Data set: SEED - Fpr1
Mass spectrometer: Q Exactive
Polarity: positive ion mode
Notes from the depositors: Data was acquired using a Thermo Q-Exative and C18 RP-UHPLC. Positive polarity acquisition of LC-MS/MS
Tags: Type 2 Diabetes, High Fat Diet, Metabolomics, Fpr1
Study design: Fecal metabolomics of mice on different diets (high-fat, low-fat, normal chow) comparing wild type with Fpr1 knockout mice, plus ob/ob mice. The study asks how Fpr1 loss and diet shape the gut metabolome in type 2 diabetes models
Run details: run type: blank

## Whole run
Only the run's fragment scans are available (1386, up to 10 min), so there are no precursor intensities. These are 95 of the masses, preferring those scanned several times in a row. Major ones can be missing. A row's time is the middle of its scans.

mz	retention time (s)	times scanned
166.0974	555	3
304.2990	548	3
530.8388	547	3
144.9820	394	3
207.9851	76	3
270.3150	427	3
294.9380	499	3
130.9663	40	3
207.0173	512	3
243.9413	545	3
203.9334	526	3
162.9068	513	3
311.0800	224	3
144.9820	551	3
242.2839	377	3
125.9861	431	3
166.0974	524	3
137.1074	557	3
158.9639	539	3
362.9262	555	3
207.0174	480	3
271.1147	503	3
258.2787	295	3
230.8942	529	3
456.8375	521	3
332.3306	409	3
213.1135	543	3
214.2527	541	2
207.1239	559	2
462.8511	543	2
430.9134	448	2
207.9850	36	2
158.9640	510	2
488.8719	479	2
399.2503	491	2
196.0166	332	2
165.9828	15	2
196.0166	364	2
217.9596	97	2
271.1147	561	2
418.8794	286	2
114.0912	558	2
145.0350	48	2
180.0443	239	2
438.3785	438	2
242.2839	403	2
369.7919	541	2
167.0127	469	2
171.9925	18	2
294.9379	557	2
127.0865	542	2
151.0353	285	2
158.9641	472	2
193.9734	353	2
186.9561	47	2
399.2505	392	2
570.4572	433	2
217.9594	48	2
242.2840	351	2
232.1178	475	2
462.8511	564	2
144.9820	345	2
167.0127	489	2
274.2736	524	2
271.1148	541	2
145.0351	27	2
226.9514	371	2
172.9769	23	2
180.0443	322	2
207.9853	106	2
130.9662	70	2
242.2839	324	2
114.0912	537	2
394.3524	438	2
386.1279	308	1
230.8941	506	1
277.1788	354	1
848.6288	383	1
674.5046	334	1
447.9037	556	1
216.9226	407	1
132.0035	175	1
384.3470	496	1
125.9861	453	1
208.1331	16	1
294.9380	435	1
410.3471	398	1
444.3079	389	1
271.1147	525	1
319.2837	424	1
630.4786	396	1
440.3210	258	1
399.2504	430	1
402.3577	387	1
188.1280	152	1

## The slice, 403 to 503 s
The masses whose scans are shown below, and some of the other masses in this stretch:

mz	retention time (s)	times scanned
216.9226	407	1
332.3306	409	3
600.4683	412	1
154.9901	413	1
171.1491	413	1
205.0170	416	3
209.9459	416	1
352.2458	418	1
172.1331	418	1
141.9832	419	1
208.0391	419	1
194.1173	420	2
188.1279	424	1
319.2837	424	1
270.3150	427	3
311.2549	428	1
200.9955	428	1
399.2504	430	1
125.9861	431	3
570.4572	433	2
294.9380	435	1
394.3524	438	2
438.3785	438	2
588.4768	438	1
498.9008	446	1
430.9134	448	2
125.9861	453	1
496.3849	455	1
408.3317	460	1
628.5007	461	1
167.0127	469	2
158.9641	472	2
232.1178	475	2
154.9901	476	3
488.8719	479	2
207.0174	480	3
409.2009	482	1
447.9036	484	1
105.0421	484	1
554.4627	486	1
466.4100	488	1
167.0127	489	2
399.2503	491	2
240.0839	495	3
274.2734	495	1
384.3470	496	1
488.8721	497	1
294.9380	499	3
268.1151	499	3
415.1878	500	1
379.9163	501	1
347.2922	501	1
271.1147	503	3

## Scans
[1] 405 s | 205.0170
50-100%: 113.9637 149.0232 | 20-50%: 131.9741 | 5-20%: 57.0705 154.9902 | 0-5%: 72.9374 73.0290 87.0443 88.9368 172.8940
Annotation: Reads as inorganic or metal-containing ion.

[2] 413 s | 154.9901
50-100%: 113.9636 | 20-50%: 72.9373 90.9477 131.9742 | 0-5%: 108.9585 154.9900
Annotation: Reads as inorganic or metal-containing ion.

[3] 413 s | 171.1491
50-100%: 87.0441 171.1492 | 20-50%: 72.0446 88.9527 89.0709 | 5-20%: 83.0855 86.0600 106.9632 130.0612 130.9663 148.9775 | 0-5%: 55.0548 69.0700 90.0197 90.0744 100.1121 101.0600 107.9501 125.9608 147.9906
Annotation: C9H19N2O+; most likely C9H18N2O as [M+H]+. No structure assigned. Some main peaks are unassigned, so the spectrum may be mixed.

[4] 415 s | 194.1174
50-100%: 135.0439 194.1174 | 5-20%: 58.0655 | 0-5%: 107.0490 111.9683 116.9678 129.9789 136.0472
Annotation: [M]+ of C11H16NO2; best candidate, uncertain: (4-carboxyphenyl)methyl-trimethylazanium, C[N+](C)(C)Cc1ccc(C(=O)O)cc1.
Peak assignments: m/z 194.1174 precursor; m/z 135.0439 C8H7O2+ (loss of C3H9N); m/z 107.0490 C7H7O+ (loss of C4H9NO); m/z 58.0655 C3H8N+
Candidates for C11H16NO2 [M]+, with the chance of each: (4-carboxyphenyl)methyl-trimethylazanium, C[N+](C)(C)Cc1ccc(C(=O)O)cc1: 0.58; (3-carboxyphenyl)methyl-trimethylazanium, C[N+](C)(C)Cc1cccc(C(=O)O)c1: 0.06; none of these: 0.36

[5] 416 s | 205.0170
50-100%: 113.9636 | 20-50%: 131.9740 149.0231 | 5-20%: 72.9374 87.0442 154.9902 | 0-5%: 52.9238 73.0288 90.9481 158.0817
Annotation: Reads as inorganic or metal-containing ion.

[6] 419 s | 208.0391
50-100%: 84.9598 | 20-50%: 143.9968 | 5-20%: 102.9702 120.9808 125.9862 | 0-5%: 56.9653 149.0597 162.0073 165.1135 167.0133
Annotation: Likely calcium adduct ion: CaC7H10N3O2+.

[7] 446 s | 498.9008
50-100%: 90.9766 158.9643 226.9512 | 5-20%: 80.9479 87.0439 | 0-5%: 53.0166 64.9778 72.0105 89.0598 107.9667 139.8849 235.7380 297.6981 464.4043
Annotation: Reads as salt cluster ion.

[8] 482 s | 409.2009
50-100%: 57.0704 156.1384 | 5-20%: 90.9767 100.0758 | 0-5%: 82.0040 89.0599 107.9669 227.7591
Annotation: [M+H]+ of C18H36N2O2S3; best candidate, uncertain: S-(dibutylcarbamoyldisulfanyl) N,N-dibutylcarbamothioate, CCCCN(CCCC)C(=O)SSSC(=O)N(CCCC)CCCC.
Peak assignments: m/z 156.1384 C9H18NO+; m/z 100.0758 C5H10NO+; m/z 57.0704 C4H9+
Candidates for C18H36N2O2S3 [M+H]+, with the chance of each: S-(dibutylcarbamoyldisulfanyl) N,N-dibutylcarbamothioate, CCCCN(CCCC)C(=O)SSSC(=O)N(CCCC)CCCC: 0.66; none of these: 0.34

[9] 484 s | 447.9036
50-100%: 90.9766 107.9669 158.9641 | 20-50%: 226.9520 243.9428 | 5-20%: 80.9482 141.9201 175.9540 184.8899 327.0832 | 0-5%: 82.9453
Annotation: Reads as inorganic or metal-containing ion.

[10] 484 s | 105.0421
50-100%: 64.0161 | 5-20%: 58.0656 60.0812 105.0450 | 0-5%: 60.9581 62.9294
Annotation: No formula scored well. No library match.

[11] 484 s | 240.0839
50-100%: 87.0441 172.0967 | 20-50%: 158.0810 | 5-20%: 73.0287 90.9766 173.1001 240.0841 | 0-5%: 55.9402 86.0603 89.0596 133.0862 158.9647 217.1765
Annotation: C9H15NNaO5+; most likely C9H15NO5 as [M+Na]+. No structure assigned. This ion alone may not settle the call.
Peak assignments: m/z 240.0841 precursor; m/z 172.0967 C8H14NO3+ (loss of CHNaO2); m/z 158.0810 C7H12NO3+ (loss of C2H3NaO2); m/z 87.0441 C4H7O2+; m/z 73.0287 C3H5O2+

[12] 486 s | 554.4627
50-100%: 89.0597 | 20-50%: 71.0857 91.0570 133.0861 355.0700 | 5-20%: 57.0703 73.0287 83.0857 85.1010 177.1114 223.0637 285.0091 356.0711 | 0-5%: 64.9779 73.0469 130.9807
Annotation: C29H64NO8+; most likely C29H60O8 as [M+NH4]+. No structure assigned. Likely class: Organooxygen compounds.
Peak assignments: m/z 85.1010 C6H13+; m/z 83.0857 C6H11+; m/z 73.0287 C3H5O2+; m/z 71.0857 C5H11+; m/z 57.0703 C4H9+
Candidates for C29H60O8 [M+NH4]+, with the chance of each: CCCCCCCCCCCCCCCOCCOCCOCCOCCOCCOCCOCCO: 0.44; none of these: 0.56

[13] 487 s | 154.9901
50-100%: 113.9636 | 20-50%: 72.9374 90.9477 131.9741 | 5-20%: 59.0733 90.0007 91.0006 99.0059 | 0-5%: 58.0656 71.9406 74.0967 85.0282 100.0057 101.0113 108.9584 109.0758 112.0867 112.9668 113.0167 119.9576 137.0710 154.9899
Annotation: Reads as inorganic or metal-containing ion.

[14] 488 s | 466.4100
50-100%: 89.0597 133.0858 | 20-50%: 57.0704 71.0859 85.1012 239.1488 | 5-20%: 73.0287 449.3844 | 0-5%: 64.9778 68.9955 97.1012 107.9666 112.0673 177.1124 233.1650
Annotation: Tentatively CCCCCCCCCCCCCCCOCCOCCOCCOCCOCCO or a related isomer (C25H52O6, [M+NH4]+). Likely class: Organooxygen compounds.
Peak assignments: m/z 449.3844 C25H53O6+ (loss of NH3); m/z 239.1488 C10H23O6+; m/z 85.1012 C6H13+; m/z 73.0287 C3H5O2+; m/z 71.0859 C5H11+; m/z 57.0704 C4H9+

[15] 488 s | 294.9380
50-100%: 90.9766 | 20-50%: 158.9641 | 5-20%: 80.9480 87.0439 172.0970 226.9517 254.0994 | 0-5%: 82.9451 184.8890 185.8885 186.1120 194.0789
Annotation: Reads as salt cluster ion.

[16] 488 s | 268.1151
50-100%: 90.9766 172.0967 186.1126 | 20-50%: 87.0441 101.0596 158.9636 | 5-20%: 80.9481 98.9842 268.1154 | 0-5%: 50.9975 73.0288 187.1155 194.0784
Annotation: No formula scored well. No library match.

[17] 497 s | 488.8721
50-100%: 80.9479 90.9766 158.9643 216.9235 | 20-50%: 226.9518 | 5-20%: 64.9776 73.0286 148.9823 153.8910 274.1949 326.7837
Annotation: Reads as inorganic or metal-containing ion.

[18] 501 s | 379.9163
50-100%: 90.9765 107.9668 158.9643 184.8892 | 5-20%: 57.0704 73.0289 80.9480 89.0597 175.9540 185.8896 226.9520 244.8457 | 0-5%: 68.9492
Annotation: Reads as inorganic or metal-containing ion.

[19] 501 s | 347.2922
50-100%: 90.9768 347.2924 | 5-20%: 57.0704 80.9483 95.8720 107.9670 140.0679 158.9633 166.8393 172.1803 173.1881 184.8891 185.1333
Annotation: No formula scored well. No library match.

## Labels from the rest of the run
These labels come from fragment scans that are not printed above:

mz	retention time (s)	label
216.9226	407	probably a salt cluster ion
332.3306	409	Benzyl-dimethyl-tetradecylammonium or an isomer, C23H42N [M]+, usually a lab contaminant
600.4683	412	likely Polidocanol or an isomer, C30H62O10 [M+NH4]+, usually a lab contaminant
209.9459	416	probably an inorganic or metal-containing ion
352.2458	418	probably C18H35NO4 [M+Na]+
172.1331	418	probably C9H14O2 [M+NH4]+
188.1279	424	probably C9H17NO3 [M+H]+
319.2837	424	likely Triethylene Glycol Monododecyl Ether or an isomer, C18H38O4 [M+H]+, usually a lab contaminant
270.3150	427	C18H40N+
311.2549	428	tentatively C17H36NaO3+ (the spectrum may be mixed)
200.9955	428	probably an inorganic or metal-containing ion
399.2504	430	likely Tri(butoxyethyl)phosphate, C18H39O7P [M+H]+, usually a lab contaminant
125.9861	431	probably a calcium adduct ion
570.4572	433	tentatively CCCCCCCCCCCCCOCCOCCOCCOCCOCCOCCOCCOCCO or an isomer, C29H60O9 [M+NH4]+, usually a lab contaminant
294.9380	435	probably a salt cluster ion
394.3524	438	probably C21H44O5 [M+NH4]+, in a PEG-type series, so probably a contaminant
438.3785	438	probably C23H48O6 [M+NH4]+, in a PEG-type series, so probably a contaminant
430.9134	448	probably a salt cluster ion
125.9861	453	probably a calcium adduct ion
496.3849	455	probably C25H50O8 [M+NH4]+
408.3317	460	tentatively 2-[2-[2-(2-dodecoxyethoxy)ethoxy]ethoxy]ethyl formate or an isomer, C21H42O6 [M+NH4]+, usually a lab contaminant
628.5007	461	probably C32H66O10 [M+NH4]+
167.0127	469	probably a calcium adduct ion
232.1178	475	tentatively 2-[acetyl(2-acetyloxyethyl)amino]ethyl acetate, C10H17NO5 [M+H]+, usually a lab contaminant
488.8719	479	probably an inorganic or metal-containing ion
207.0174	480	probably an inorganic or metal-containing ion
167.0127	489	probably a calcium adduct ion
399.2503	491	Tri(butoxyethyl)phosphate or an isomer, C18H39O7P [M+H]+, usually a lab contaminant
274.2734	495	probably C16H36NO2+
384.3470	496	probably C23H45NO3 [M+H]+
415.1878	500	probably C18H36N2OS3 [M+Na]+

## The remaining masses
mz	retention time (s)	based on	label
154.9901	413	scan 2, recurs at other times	probably an inorganic or metal-containing ion (perhaps background, or a peak's tail)
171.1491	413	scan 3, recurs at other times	probably C9H18N2O [M+H]+ (the spectrum may be mixed) (perhaps background, or a peak's tail)
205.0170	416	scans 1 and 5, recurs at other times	probably an inorganic or metal-containing ion (perhaps background, or a peak's tail)
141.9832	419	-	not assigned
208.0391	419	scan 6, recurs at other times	probably a calcium adduct ion (perhaps background, or a peak's tail)
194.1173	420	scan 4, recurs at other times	tentatively (4-carboxyphenyl)methyl-trimethylazanium, C11H16NO2 [M]+, usually a lab contaminant (perhaps background, or a peak's tail)
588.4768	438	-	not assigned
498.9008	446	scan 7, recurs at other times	probably a salt cluster ion (perhaps background, or a peak's tail)
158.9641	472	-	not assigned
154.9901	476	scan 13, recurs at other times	probably an inorganic or metal-containing ion (perhaps background, or a peak's tail)
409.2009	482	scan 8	tentatively S-(dibutylcarbamoyldisulfanyl) N,N-dibutylcarbamothioate, C18H36N2O2S3 [M+H]+, usually a lab contaminant
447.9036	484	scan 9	probably an inorganic or metal-containing ion
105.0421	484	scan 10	not assigned
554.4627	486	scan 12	probably C29H60O8 [M+NH4]+
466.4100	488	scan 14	tentatively CCCCCCCCCCCCCCCOCCOCCOCCOCCOCCO or an isomer, C25H52O6 [M+NH4]+, usually a lab contaminant
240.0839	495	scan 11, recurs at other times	probably C9H15NO5 [M+Na]+ (perhaps background, or a peak's tail)
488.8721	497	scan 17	probably an inorganic or metal-containing ion
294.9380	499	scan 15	probably a salt cluster ion
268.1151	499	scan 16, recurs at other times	not assigned (perhaps background, or a peak's tail)
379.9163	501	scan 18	probably an inorganic or metal-containing ion
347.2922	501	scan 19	not assigned
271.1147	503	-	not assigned